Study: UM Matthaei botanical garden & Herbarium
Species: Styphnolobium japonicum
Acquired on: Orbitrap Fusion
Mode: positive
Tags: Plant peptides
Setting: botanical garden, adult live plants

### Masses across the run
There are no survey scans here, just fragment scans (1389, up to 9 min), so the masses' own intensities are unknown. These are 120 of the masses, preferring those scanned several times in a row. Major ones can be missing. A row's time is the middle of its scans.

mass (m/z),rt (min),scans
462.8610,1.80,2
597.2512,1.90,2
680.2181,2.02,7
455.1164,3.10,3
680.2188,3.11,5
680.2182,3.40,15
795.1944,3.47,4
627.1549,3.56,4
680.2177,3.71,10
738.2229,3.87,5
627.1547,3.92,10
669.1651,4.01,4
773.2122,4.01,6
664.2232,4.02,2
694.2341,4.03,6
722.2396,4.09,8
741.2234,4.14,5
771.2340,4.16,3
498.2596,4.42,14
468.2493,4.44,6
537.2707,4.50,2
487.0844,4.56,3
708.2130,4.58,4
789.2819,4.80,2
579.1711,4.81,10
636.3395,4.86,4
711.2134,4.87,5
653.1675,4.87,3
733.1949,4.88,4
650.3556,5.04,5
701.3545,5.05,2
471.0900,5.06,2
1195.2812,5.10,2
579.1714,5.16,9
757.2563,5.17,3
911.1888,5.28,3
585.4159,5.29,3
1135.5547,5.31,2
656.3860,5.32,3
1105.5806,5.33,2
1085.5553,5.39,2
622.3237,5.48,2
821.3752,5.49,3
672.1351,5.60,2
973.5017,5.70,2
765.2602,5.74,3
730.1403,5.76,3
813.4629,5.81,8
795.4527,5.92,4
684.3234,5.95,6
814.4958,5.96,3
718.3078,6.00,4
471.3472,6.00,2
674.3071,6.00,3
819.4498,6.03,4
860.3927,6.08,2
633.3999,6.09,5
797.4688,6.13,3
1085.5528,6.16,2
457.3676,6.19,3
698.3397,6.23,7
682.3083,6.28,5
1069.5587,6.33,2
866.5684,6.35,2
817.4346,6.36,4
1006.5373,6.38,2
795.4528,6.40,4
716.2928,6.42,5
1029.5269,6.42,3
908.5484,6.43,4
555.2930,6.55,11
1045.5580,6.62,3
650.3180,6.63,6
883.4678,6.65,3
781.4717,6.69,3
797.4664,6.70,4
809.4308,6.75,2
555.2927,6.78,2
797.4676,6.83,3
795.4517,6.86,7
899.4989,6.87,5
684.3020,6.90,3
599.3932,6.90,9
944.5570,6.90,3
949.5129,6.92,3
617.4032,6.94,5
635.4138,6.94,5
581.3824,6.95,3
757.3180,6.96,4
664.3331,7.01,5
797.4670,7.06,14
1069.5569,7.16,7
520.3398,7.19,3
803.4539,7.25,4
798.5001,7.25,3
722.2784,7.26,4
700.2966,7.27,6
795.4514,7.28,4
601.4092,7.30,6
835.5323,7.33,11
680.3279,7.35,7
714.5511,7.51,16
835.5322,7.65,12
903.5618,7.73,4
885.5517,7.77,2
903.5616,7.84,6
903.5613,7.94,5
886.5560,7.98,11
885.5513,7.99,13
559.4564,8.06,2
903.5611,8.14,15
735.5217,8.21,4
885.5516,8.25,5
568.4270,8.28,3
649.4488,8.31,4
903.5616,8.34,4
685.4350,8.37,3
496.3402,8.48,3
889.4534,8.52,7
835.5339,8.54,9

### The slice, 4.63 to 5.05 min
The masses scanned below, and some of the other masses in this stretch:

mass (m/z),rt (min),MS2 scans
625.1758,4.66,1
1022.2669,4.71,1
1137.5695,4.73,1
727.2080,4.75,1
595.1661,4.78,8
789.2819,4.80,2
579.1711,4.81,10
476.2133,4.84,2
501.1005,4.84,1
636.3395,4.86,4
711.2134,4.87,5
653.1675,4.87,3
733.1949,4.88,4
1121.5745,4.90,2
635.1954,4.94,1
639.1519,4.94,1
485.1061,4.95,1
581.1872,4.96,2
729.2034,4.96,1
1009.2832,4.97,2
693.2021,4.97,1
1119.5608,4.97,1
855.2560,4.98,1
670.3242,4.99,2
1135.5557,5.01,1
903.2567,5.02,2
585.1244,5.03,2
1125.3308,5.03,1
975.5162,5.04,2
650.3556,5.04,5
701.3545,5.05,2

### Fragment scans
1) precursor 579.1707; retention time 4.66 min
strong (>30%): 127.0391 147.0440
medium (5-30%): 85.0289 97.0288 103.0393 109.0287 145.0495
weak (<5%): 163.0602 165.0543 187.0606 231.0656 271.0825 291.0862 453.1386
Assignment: Tentatively Cc1occc(=O)c1OC1OC(COC(=O)CC(C)(O)CC(=O)O)C(O)C(OC(=O)C=Cc2ccc(O)cc2)C1O or a related isomer (C27H30O14, [M+H]+). (p = 0.52). Class: Saccharolipids.
Fragment ions: 147.0440 C9H7O2+; 145.0495 C6H9O4+; 127.0391 C6H7O3+; 109.0287 C6H5O2+; 103.0393 C4H7O3+; 97.0288 C5H5O2+; 85.0289 C4H5O2+
Ranked candidates for C27H30O14 [M+H]+: Cc1occc(=O)c1OC1OC(COC(=O)CC(C)(O)CC(=O)O)C(O)C(OC(=O)C=Cc2ccc(O)cc2)C1O (27%); Cc1occc(=O)c1OC1OC(COC(=O)CC(C)(O)CC(=O)O)C(OC(=O)C=Cc2ccc(O)cc2)C(O)C1O (14%); Cc1occc(=O)c1OC1OC(COC(=O)CC(C)(O)CC(=O)O)C(O)C(O)C1OC(=O)C=Cc1ccc(O)cc1 (13%); none of these (46%)

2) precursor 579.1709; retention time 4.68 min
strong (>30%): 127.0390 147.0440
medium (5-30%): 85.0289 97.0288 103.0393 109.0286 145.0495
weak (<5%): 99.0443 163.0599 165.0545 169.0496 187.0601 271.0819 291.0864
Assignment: Tentatively Cc1occc(=O)c1OC1OC(COC(=O)CC(C)(O)CC(=O)O)C(O)C(OC(=O)C=Cc2ccc(O)cc2)C1O or a related isomer (C27H30O14, [M+H]+). (p = 0.52). Class: Saccharolipids.
Fragment ions: 147.0440 C9H7O2+; 145.0495 C6H9O4+; 127.0390 C6H7O3+; 109.0286 C6H5O2+; 103.0393 C4H7O3+; 97.0288 C5H5O2+; 85.0289 C4H5O2+
Ranked candidates for C27H30O14 [M+H]+: Cc1occc(=O)c1OC1OC(COC(=O)CC(C)(O)CC(=O)O)C(O)C(OC(=O)C=Cc2ccc(O)cc2)C1O (27%); Cc1occc(=O)c1OC1OC(COC(=O)CC(C)(O)CC(=O)O)C(OC(=O)C=Cc2ccc(O)cc2)C(O)C1O (14%); Cc1occc(=O)c1OC1OC(COC(=O)CC(C)(O)CC(=O)O)C(O)C(O)C1OC(=O)C=Cc1ccc(O)cc1 (13%); none of these (46%)

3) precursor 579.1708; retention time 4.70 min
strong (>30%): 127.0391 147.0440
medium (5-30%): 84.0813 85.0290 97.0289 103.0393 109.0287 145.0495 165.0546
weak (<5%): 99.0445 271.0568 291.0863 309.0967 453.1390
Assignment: Tentatively Cc1occc(=O)c1OC1OC(COC(=O)CC(C)(O)CC(=O)O)C(O)C(OC(=O)C=Cc2ccc(O)cc2)C1O or a related isomer (C27H30O14, [M+H]+). (p = 0.52). Class: Saccharolipids.
Fragment ions: 453.1390 C21H25O11+; 291.0863 C15H15O6+; 165.0546 C9H9O3+; 147.0440 C9H7O2+; 145.0495 C6H9O4+; 127.0391 C6H7O3+; 109.0287 C6H5O2+; 103.0393 C4H7O3+; 97.0289 C5H5O2+; 85.0290 C4H5O2+
Ranked candidates for C27H30O14 [M+H]+: Cc1occc(=O)c1OC1OC(COC(=O)CC(C)(O)CC(=O)O)C(O)C(OC(=O)C=Cc2ccc(O)cc2)C1O (27%); Cc1occc(=O)c1OC1OC(COC(=O)CC(C)(O)CC(=O)O)C(OC(=O)C=Cc2ccc(O)cc2)C(O)C1O (14%); Cc1occc(=O)c1OC1OC(COC(=O)CC(C)(O)CC(=O)O)C(O)C(O)C1OC(=O)C=Cc1ccc(O)cc1 (13%); none of these (46%)

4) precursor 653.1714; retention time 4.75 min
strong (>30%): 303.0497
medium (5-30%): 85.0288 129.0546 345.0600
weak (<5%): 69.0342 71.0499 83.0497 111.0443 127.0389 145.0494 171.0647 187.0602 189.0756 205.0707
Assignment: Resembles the [M+H]+ spectrum of Rhodiosin (CC1OC(Oc2cc(O)c3c(=O)c(O)c(-c4ccc(O)cc4)oc3c2O)C(O)C(OC2OC(CO)C(O)C(O)C2O)C1O, m/z 611.1607); the precursor differs by +C2H2O. That gives C29H32O17 ([M+H]+). The link is tentative.
Fragment ions: 345.0600 C17H13O8+; 303.0497 C15H11O7+; 205.0707 C8H13O6+; 189.0756 C8H13O5+; 187.0602 C8H11O5+; 171.0647 C8H11O4+; 145.0494 C6H9O4+; 129.0546 C6H9O3+; 127.0389 C6H7O3+; 111.0443 C6H7O2+; 85.0288 C4H5O2+; 69.0342 C4H5O+

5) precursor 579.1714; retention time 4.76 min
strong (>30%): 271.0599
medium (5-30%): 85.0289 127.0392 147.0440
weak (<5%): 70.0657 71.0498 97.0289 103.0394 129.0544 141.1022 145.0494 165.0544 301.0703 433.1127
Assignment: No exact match. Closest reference: kaempferol-3-O-rutinoside, CC1OC(OCC2OC(Oc3c(-c4ccc(O)cc4)oc4cc(O)cc(O)c4c3=O)C(O)C(O)C2O)C(O)C(O)C1O ([M+H]+ 595.1657), shifted by -15.9949 (-O). Ion C27H31O14+, neutral C27H30O14. Likely change: one oxygen fewer (a deoxy form). Treat the relationship as a lead only.
Fragment ions: 433.1127 C21H21O10+; 271.0599 C15H11O5+; 145.0494 C6H9O4+; 129.0544 C6H9O3+; 97.0289 C5H5O2+; 85.0289 C4H5O2+; 71.0498 C4H7O+

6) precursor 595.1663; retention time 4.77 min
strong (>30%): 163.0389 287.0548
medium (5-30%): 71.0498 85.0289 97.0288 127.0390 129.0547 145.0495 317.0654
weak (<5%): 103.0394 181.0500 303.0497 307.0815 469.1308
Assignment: Composition C27H31O15+; not identified further. (p = 1.00).
Fragment ions: 317.0654 C16H13O7+; 303.0497 C15H11O7+; 287.0548 C15H11O6+; 163.0389 C9H7O3+; 145.0495 C6H9O4+; 129.0547 C6H9O3+; 127.0390 C6H7O3+; 103.0394 C4H7O3+; 97.0288 C5H5O2+; 85.0289 C4H5O2+; 71.0498 C4H7O+

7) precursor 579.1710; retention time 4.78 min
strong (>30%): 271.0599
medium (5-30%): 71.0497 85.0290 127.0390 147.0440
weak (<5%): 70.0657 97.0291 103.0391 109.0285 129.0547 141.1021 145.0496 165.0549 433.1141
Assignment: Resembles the [M+H]+ spectrum of kaempferol-3-O-rutinoside (CC1OC(OCC2OC(Oc3c(-c4ccc(O)cc4)oc4cc(O)cc(O)c4c3=O)C(O)C(O)C2O)C(O)C(O)C1O, m/z 595.1657); the precursor differs by -O. Likely C27H30O14, observed as [M+H]+. Treat the relationship as a lead only.
Fragment ions: 433.1141 C21H21O10+; 271.0599 C15H11O5+; 145.0496 C6H9O4+; 129.0547 C6H9O3+; 97.0291 C5H5O2+; 85.0290 C4H5O2+; 71.0497 C4H7O+

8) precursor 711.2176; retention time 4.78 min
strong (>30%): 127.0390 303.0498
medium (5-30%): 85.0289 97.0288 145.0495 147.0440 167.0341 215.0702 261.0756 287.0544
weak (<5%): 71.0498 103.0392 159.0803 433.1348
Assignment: By mass alone: 127.0390 C6H7O3+, 97.0288 C5H5O2+, 85.0289 C4H5O2+. No formula scored well. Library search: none.

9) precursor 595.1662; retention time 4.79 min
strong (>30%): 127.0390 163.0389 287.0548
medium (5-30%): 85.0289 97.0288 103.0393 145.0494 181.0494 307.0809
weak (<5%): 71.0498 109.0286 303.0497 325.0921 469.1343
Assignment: Composition C27H31O15+; not identified further. (p = 1.00).
Fragment ions: 469.1343 C21H25O12+; 325.0921 C15H17O8+; 307.0809 C15H15O7+; 287.0548 C15H11O6+; 181.0494 C9H9O4+; 163.0389 C9H7O3+; 145.0494 C6H9O4+; 127.0390 C6H7O3+; 103.0393 C4H7O3+; 97.0288 C5H5O2+; 85.0289 C4H5O2+

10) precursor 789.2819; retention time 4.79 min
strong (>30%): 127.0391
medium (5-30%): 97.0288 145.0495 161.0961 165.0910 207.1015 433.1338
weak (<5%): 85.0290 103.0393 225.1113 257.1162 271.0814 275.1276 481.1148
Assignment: Best ion formula, uncertain: C35H49O20+. Another ion of the same compound would help confirm this. (p = 0.65).
Fragment ions: 433.1338 C18H25O12+; 207.1015 C12H15O3+; 165.0910 C10H13O2+; 161.0961 C11H13O+; 145.0495 C6H9O4+; 127.0391 C6H7O3+; 97.0288 C5H5O2+

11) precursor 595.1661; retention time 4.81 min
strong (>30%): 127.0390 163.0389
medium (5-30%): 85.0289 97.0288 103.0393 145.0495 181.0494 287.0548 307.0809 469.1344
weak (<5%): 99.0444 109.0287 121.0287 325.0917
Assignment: Composition C27H31O15+; not identified further. (p = 1.00).
Fragment ions: 469.1344 C21H25O12+; 325.0917 C15H17O8+; 307.0809 C15H15O7+; 287.0548 C15H11O6+; 181.0494 C9H9O4+; 163.0389 C9H7O3+; 145.0495 C6H9O4+; 127.0390 C6H7O3+; 103.0393 C4H7O3+; 97.0288 C5H5O2+; 85.0289 C4H5O2+

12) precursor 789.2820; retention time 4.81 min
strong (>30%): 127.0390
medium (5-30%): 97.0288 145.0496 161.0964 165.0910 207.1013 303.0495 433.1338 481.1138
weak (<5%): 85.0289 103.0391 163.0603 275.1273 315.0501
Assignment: Best ion formula, uncertain: C35H49O20+. Another ion of the same compound would help confirm this. (p = 0.54).
Fragment ions: 433.1338 C18H25O12+; 303.0495 C15H11O7+; 207.1013 C12H15O3+; 165.0910 C10H13O2+; 161.0964 C11H13O+; 145.0496 C6H9O4+; 127.0390 C6H7O3+; 97.0288 C5H5O2+; 85.0289 C4H5O2+

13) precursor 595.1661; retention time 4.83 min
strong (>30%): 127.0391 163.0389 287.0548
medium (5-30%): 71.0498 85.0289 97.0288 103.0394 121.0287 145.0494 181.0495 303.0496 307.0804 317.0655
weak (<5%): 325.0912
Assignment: Composition C27H31O15+; not identified further. (p = 1.00).
Fragment ions: 317.0655 C16H13O7+; 303.0496 C15H11O7+; 287.0548 C15H11O6+; 181.0495 C9H9O4+; 163.0389 C9H7O3+; 145.0494 C6H9O4+; 127.0391 C6H7O3+; 121.0287 C7H5O2+; 103.0394 C4H7O3+; 97.0288 C5H5O2+; 85.0289 C4H5O2+; 71.0498 C4H7O+

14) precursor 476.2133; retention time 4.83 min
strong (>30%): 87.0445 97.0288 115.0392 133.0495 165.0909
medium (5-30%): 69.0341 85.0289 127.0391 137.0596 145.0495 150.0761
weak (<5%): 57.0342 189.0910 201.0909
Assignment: Level 3: related to the [M+NH4]+ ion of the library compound, CC(C)=CCc1cc(OC2OC(COC3OCC(O)(CO)C3O)C(O)C(O)C2O)ccc1O, with -CH2 (-14.0157 Da). That gives C21H30O11 ([M+NH4]+). Probably one CH2 fewer (demethylated form or lower homolog); the site is not known. The formula is firmer than the structure.
Fragment ions: 189.0910 C12H13O2+; 165.0909 C10H13O2+; 150.0761 C5H12NO4+; 145.0495 C6H9O4+; 133.0495 C5H9O4+; 127.0391 C6H7O3+; 115.0392 C5H7O3+; 97.0288 C5H5O2+; 87.0445 C4H7O2+; 85.0289 C4H5O2+; 69.0341 C4H5O+; 57.0342 C3H5O+

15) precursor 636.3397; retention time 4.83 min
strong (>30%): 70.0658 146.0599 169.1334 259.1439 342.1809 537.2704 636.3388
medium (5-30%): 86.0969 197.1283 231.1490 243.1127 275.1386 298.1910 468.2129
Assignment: Ion C34H46N5O7+, likely [M+H]+ of C34H45N5O7; structure open. (p = 0.94).
Fragment ions: 636.3388 precursor; 537.2704 C29H37N4O6+ loss of C5H9NO; 468.2129 C25H30N3O6+; 342.1809 C19H24N3O3+; 298.1910 C18H24N3O+; 259.1439 C15H19N2O2+; 243.1127 C14H15N2O2+; 231.1490 C14H19N2O+; 197.1283 C10H17N2O2+; 169.1334 C9H17N2O+; 146.0599 C9H8NO+; 86.0969 C5H12N+; 70.0658 C4H8N+

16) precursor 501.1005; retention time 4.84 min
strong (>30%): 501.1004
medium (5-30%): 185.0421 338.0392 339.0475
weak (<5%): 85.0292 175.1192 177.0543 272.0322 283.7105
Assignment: Tentatively Isorhamnetin-3-O-glucoside, COc1cc(-c2oc3cc(O)cc(O)c3c(=O)c2OC2OC(CO)C(O)C(O)C2O)ccc1O or a related isomer (C22H22O12, [M+Na]+). (p = 0.65). Class: Flavonoids.
Fragment ions: 501.1004 precursor; 339.0475 C16H12NaO7+; 338.0392 C16H11NaO7+•; 185.0421 C6H10NaO5+; 177.0543 C10H9O3+

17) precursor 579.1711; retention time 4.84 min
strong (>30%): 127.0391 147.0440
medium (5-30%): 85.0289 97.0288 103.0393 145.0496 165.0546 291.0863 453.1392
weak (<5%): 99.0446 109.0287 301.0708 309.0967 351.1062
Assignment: Tentatively Cc1occc(=O)c1OC1OC(COC(=O)CC(C)(O)CC(=O)O)C(O)C(OC(=O)C=Cc2ccc(O)cc2)C1O or a related isomer (C27H30O14, [M+H]+). (p = 0.52). Class: Saccharolipids.
Fragment ions: 453.1392 C21H25O11+; 309.0967 C15H17O7+; 291.0863 C15H15O6+; 165.0546 C9H9O3+; 147.0440 C9H7O2+; 145.0496 C6H9O4+; 127.0391 C6H7O3+; 103.0393 C4H7O3+; 97.0288 C5H5O2+; 85.0289 C4H5O2+
Ranked candidates for C27H30O14 [M+H]+: Cc1occc(=O)c1OC1OC(COC(=O)CC(C)(O)CC(=O)O)C(O)C(OC(=O)C=Cc2ccc(O)cc2)C1O (27%); Cc1occc(=O)c1OC1OC(COC(=O)CC(C)(O)CC(=O)O)C(OC(=O)C=Cc2ccc(O)cc2)C(O)C1O (14%); Cc1occc(=O)c1OC1OC(COC(=O)CC(C)(O)CC(=O)O)C(O)C(O)C1OC(=O)C=Cc1ccc(O)cc1 (13%); none of these (46%)

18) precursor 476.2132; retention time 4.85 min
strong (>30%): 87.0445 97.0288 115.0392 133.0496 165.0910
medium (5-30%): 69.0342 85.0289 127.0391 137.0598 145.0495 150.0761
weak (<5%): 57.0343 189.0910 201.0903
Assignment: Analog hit: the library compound | CC(C)=CCc1cc(OC2OC(COC3OCC(O)(CO)C3O)C(O)C(O)C2O)ccc1O | [M+NH4]+ | delta -14.0157 | -CH2. Likely C21H30O11, observed as [M+NH4]+. Likely change: one CH2 fewer (demethylated form or lower homolog). Treat the relationship as a lead only.
Fragment ions: 189.0910 C12H13O2+; 165.0910 C10H13O2+; 150.0761 C5H12NO4+; 145.0495 C6H9O4+; 133.0496 C5H9O4+; 127.0391 C6H7O3+; 115.0392 C5H7O3+; 97.0288 C5H5O2+; 87.0445 C4H7O2+; 85.0289 C4H5O2+; 69.0342 C4H5O+; 57.0343 C3H5O+

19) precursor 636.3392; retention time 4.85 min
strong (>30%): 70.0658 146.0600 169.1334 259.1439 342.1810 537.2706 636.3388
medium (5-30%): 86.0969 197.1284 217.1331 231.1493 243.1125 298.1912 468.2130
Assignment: Ion C34H46N5O7+, likely [M+H]+ of C34H45N5O7; structure open. (p = 0.94).
Fragment ions: 636.3388 precursor; 537.2706 C29H37N4O6+ loss of C5H9NO; 468.2130 C25H30N3O6+; 342.1810 C19H24N3O3+; 298.1912 C18H24N3O+; 259.1439 C15H19N2O2+; 243.1125 C14H15N2O2+; 231.1493 C14H19N2O+; 197.1284 C10H17N2O2+; 169.1334 C9H17N2O+; 146.0600 C9H8NO+; 86.0969 C5H12N+; 70.0658 C4H8N+

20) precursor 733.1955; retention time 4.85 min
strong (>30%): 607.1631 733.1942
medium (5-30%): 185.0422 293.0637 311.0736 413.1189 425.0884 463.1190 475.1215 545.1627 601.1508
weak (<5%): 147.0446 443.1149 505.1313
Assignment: Ion C32H38NaO18+, likely [M+Na]+ of C32H38O18; structure open. (p = 0.97). Class: Saccharolipids.
Fragment ions: 733.1942 precursor; 607.1631 C26H32NaO15+; 545.1627 C25H30NaO12+; 505.1313 C22H26NaO12+; 475.1215 C21H24NaO11+; 425.0884 C22H17O9+; 311.0736 C12H16NaO8+; 293.0637 C12H14NaO7+; 185.0422 C6H10NaO5+; 147.0446 C9H7O2+

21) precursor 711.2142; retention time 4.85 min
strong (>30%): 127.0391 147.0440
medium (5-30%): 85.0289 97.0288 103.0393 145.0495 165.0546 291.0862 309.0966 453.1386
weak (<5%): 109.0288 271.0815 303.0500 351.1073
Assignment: Comes out with scan 20, and together they fit one molecule, C32H38O18, as [M+Na]+ there and [M+H]+ here. The ion is then C32H39O18+.
Fragment ions: 453.1386 C21H25O11+; 309.0966 C15H17O7+; 291.0862 C15H15O6+; 165.0546 C9H9O3+; 147.0440 C9H7O2+; 145.0495 C6H9O4+; 127.0391 C6H7O3+; 103.0393 C4H7O3+; 97.0288 C5H5O2+; 85.0289 C4H5O2+

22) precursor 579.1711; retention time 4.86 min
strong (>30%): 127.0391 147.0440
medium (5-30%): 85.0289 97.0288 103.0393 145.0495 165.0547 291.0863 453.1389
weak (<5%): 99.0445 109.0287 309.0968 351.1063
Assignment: Tentatively Cc1occc(=O)c1OC1OC(COC(=O)CC(C)(O)CC(=O)O)C(O)C(OC(=O)C=Cc2ccc(O)cc2)C1O or a related isomer (C27H30O14, [M+H]+). (p = 0.52). Class: Saccharolipids.
Fragment ions: 453.1389 C21H25O11+; 309.0968 C15H17O7+; 291.0863 C15H15O6+; 165.0547 C9H9O3+; 147.0440 C9H7O2+; 145.0495 C6H9O4+; 127.0391 C6H7O3+; 103.0393 C4H7O3+; 97.0288 C5H5O2+; 85.0289 C4H5O2+
Ranked candidates for C27H30O14 [M+H]+: Cc1occc(=O)c1OC1OC(COC(=O)CC(C)(O)CC(=O)O)C(O)C(OC(=O)C=Cc2ccc(O)cc2)C1O (27%); Cc1occc(=O)c1OC1OC(COC(=O)CC(C)(O)CC(=O)O)C(OC(=O)C=Cc2ccc(O)cc2)C(O)C1O (14%); Cc1occc(=O)c1OC1OC(COC(=O)CC(C)(O)CC(=O)O)C(O)C(O)C1OC(=O)C=Cc1ccc(O)cc1 (13%); none of these (46%)

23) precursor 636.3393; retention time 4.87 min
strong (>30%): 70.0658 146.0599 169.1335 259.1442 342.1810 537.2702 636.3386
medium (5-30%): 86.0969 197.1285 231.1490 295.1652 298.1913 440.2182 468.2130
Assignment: Ion C34H46N5O7+, likely [M+H]+ of C34H45N5O7; structure open. (p = 0.94).
Fragment ions: 636.3386 precursor; 537.2702 C29H37N4O6+ loss of C5H9NO; 468.2130 C25H30N3O6+; 440.2182 C24H30N3O5+; 342.1810 C19H24N3O3+; 298.1913 C18H24N3O+; 295.1652 C15H23N2O4+; 259.1442 C15H19N2O2+; 231.1490 C14H19N2O+; 197.1285 C10H17N2O2+; 169.1335 C9H17N2O+; 146.0599 C9H8NO+; 86.0969 C5H12N+; 70.0658 C4H8N+

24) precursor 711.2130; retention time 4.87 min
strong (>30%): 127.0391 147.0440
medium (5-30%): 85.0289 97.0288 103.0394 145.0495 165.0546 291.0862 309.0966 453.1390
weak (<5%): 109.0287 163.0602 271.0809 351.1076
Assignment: Comes out with scan 20, and the two masses fit one molecule, C32H38O18, as [M+Na]+ there and [M+H]+ here. The ion is then C32H39O18+.
Fragment ions: 453.1390 C21H25O11+; 309.0966 C15H17O7+; 291.0862 C15H15O6+; 165.0546 C9H9O3+; 147.0440 C9H7O2+; 145.0495 C6H9O4+; 127.0391 C6H7O3+; 103.0394 C4H7O3+; 97.0288 C5H5O2+; 85.0289 C4H5O2+

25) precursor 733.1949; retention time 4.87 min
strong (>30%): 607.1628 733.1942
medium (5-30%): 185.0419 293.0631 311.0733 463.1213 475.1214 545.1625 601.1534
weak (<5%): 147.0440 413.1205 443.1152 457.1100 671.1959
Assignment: Ion C32H38NaO18+, likely [M+Na]+ of C32H38O18; structure open. (p = 0.97). Class: Saccharolipids.
Fragment ions: 733.1942 precursor; 671.1959 C31H36NaO15+ loss of CH2O3; 607.1628 C26H32NaO15+; 601.1534 C27H30NaO14+; 545.1625 C25H30NaO12+; 475.1214 C21H24NaO11+; 463.1213 C20H24NaO11+; 457.1100 C21H22NaO10+; 413.1205 C20H22NaO8+; 311.0733 C12H16NaO8+; 293.0631 C12H14NaO7+; 185.0419 C6H10NaO5+; 147.0440 C9H7O2+

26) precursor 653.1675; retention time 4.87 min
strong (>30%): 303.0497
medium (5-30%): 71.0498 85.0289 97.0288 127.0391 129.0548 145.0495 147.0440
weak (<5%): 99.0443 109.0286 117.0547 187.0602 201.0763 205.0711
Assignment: Tentatively CC(=O)OCC1OC(Oc2c(-c3ccc(O)c(O)c3)oc3cc(OC4OC(C)C(O)C(O)C4O)cc(O)c3c2=O)C(O)C(O)C1O or a related isomer (C29H32O17, [M+H]+). (p = 0.52). Class: Flavonoids.
Fragment ions: 303.0497 C15H11O7+; 205.0711 C8H13O6+; 147.0440 C9H7O2+; 145.0495 C6H9O4+; 129.0548 C6H9O3+; 127.0391 C6H7O3+; 109.0286 C6H5O2+; 97.0288 C5H5O2+; 85.0289 C4H5O2+; 71.0498 C4H7O+

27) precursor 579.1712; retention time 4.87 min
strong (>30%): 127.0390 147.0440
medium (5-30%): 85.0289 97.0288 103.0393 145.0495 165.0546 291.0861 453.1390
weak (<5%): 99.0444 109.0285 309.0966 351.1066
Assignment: Tentatively Cc1occc(=O)c1OC1OC(COC(=O)CC(C)(O)CC(=O)O)C(O)C(OC(=O)C=Cc2ccc(O)cc2)C1O or a related isomer (C27H30O14, [M+H]+). (p = 0.52). Class: Saccharolipids.
Fragment ions: 453.1390 C21H25O11+; 309.0966 C15H17O7+; 291.0861 C15H15O6+; 165.0546 C9H9O3+; 147.0440 C9H7O2+; 145.0495 C6H9O4+; 127.0390 C6H7O3+; 103.0393 C4H7O3+; 97.0288 C5H5O2+; 85.0289 C4H5O2+
Ranked candidates for C27H30O14 [M+H]+: Cc1occc(=O)c1OC1OC(COC(=O)CC(C)(O)CC(=O)O)C(O)C(OC(=O)C=Cc2ccc(O)cc2)C1O (27%); Cc1occc(=O)c1OC1OC(COC(=O)CC(C)(O)CC(=O)O)C(OC(=O)C=Cc2ccc(O)cc2)C(O)C1O (14%); Cc1occc(=O)c1OC1OC(COC(=O)CC(C)(O)CC(=O)O)C(O)C(O)C1OC(=O)C=Cc1ccc(O)cc1 (13%); none of these (46%)

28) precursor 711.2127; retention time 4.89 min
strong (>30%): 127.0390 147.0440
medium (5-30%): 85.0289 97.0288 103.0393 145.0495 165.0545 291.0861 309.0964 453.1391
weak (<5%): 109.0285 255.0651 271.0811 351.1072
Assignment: Appears at about the same time as scan 20, and together they fit one molecule, C32H38O18, as [M+Na]+ there and [M+H]+ here. So this ion is probably C32H39O18+.
Fragment ions: 453.1391 C21H25O11+; 309.0964 C15H17O7+; 291.0861 C15H15O6+; 165.0545 C9H9O3+; 147.0440 C9H7O2+; 145.0495 C6H9O4+; 127.0390 C6H7O3+; 103.0393 C4H7O3+; 97.0288 C5H5O2+; 85.0289 C4H5O2+

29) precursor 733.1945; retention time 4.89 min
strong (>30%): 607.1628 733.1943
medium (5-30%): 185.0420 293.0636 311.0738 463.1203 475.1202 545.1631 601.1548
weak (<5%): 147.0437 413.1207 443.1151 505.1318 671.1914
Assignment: Ion C32H38NaO18+, likely [M+Na]+ of C32H38O18; structure open. (p = 0.97). Class: Saccharolipids.
Fragment ions: 733.1943 precursor; 607.1628 C26H32NaO15+; 601.1548 C27H30NaO14+; 545.1631 C25H30NaO12+; 505.1318 C22H26NaO12+; 475.1202 C21H24NaO11+; 463.1203 C20H24NaO11+; 413.1207 C20H22NaO8+; 311.0738 C12H16NaO8+; 293.0636 C12H14NaO7+; 185.0420 C6H10NaO5+; 147.0437 C9H7O2+

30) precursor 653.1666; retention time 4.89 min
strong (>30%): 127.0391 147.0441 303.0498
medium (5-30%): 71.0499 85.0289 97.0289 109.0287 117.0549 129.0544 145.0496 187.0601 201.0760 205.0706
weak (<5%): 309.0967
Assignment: By mass alone: 127.0391 C6H7O3+, 117.0549 C5H9O3+, 109.0287 C6H5O2+, 97.0289 C5H5O2+, 85.0289 C4H5O2+, 71.0499 C4H7O+. Candidate ion formulas, none certain: C24H33N2O19+, score 0.43; C36H29O12+, score 0.08; C27H34NaO17+, score 0.08. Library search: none.

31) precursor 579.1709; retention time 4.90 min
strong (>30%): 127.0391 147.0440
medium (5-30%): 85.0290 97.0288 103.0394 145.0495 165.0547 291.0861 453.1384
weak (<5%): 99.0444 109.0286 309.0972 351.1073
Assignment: Tentatively Cc1occc(=O)c1OC1OC(COC(=O)CC(C)(O)CC(=O)O)C(O)C(OC(=O)C=Cc2ccc(O)cc2)C1O or a related isomer (C27H30O14, [M+H]+). (p = 0.52). Class: Saccharolipids.
Fragment ions: 453.1384 C21H25O11+; 291.0861 C15H15O6+; 165.0547 C9H9O3+; 147.0440 C9H7O2+; 145.0495 C6H9O4+; 127.0391 C6H7O3+; 103.0394 C4H7O3+; 97.0288 C5H5O2+; 85.0290 C4H5O2+
Ranked candidates for C27H30O14 [M+H]+: Cc1occc(=O)c1OC1OC(COC(=O)CC(C)(O)CC(=O)O)C(O)C(OC(=O)C=Cc2ccc(O)cc2)C1O (27%); Cc1occc(=O)c1OC1OC(COC(=O)CC(C)(O)CC(=O)O)C(OC(=O)C=Cc2ccc(O)cc2)C(O)C1O (14%); Cc1occc(=O)c1OC1OC(COC(=O)CC(C)(O)CC(=O)O)C(O)C(O)C1OC(=O)C=Cc1ccc(O)cc1 (13%); none of these (46%)

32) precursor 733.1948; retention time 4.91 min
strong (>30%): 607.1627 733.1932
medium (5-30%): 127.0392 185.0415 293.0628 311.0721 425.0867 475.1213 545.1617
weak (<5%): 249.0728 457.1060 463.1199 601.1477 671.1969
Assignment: Ion C32H38NaO18+, likely [M+Na]+ of C32H38O18; structure open. (p = 0.95). Class: Saccharolipids.
Fragment ions: 733.1932 precursor; 671.1969 C31H36NaO15+ loss of CH2O3; 607.1627 C26H32NaO15+; 475.1213 C21H24NaO11+; 457.1060 C12H25O18+; 311.0721 C21H11O3+; 293.0628 C12H14NaO7+; 185.0415 C6H10NaO5+; 127.0392 C6H7O3+

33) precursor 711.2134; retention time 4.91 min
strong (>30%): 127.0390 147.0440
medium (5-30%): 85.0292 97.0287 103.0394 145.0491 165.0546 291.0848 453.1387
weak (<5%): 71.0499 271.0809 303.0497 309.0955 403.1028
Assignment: Comes out with scan 20, and the two masses fit one molecule, C32H38O18, as [M+Na]+ there and [M+H]+ here. The ion is then C32H39O18+.
Fragment ions: 453.1387 C21H25O11+; 403.1028 C20H19O9+; 165.0546 C9H9O3+; 147.0440 C9H7O2+; 145.0491 C6H9O4+; 127.0390 C6H7O3+; 103.0394 C4H7O3+; 97.0287 C5H5O2+; 85.0292 C4H5O2+

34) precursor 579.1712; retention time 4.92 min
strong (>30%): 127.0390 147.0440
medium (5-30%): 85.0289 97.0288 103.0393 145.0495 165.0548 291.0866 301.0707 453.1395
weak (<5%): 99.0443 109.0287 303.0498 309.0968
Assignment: Tentatively Cc1occc(=O)c1OC1OC(COC(=O)CC(C)(O)CC(=O)O)C(O)C(OC(=O)C=Cc2ccc(O)cc2)C1O or a related isomer (C27H30O14, [M+H]+). (p = 0.52). Class: Saccharolipids.
Fragment ions: 453.1395 C21H25O11+; 309.0968 C15H17O7+; 301.0707 C16H13O6+; 291.0866 C15H15O6+; 165.0548 C9H9O3+; 147.0440 C9H7O2+; 145.0495 C6H9O4+; 127.0390 C6H7O3+; 103.0393 C4H7O3+; 97.0288 C5H5O2+; 85.0289 C4H5O2+
Ranked candidates for C27H30O14 [M+H]+: Cc1occc(=O)c1OC1OC(COC(=O)CC(C)(O)CC(=O)O)C(O)C(OC(=O)C=Cc2ccc(O)cc2)C1O (27%); Cc1occc(=O)c1OC1OC(COC(=O)CC(C)(O)CC(=O)O)C(OC(=O)C=Cc2ccc(O)cc2)C(O)C1O (14%); Cc1occc(=O)c1OC1OC(COC(=O)CC(C)(O)CC(=O)O)C(O)C(O)C1OC(=O)C=Cc1ccc(O)cc1 (13%); none of these (46%)

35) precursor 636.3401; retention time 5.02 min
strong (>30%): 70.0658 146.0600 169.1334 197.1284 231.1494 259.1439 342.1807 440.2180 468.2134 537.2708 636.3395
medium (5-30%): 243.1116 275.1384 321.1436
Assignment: Ion C34H46N5O7+, likely [M+H]+ of C34H45N5O7; structure open. (p = 0.93).
Fragment ions: 636.3395 precursor; 537.2708 C29H37N4O6+ loss of C5H9NO; 468.2134 C25H30N3O6+; 440.2180 C24H30N3O5+; 342.1807 C19H24N3O3+; 321.1436 C14H19N5O4+•; 275.1384 C13H17N5O2+•; 259.1439 C15H19N2O2+; 231.1494 C14H19N2O+; 197.1284 C10H17N2O2+; 169.1334 C9H17N2O+; 146.0600 C9H8NO+; 70.0658 C4H8N+

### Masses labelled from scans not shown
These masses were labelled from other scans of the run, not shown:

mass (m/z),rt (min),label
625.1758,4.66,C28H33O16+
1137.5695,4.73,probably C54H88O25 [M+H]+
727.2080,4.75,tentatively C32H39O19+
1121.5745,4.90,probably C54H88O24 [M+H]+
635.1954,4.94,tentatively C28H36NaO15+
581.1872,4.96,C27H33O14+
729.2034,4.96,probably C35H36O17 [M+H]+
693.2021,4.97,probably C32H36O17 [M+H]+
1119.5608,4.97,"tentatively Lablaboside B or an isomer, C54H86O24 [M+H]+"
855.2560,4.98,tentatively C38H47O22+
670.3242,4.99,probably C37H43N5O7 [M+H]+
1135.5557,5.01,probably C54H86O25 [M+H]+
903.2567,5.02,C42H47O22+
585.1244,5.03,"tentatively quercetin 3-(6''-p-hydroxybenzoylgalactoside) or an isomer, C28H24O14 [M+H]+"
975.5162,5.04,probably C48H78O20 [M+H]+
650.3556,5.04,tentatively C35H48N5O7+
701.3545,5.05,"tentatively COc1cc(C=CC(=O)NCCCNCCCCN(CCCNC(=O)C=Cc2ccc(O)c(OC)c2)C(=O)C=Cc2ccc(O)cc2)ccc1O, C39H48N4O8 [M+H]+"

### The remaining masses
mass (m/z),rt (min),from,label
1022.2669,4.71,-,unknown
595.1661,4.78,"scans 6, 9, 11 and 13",C27H31O15+
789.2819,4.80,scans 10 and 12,tentatively C35H49O20+
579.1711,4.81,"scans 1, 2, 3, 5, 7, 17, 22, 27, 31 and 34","tentatively Cc1occc(=O)c1OC1OC(COC(=O)CC(C)(O)CC(=O)O)C(O)C(OC(=O)C=Cc2ccc(O)cc2)C1O or an isomer, C27H30O14 [M+H]+"
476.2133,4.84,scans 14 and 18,probably C21H30O11 [M+NH4]+
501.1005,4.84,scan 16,"tentatively Isorhamnetin-3-O-glucoside or an isomer, C22H22O12 [M+Na]+"
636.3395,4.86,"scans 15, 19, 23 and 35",probably C34H45N5O7 [M+H]+
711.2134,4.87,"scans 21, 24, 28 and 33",probably C32H38O18 [M+H]+
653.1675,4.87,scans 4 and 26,"tentatively CC(=O)OCC1OC(Oc2c(-c3ccc(O)c(O)c3)oc3cc(OC4OC(C)C(O)C(O)C4O)cc(O)c3c2=O)C(O)C(O)C1O or an isomer, C29H32O17 [M+H]+"
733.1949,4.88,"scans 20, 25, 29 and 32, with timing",probably [M+Na]+ of the molecule that gives 711.2134 (C32H38O18)
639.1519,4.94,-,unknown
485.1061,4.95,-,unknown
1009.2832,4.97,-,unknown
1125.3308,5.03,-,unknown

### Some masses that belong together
- At 4.87 min, 2 masses probably come from one molecule, C32H38O18: 711.2134 [M+H]+ and 733.1949 [M+Na]+.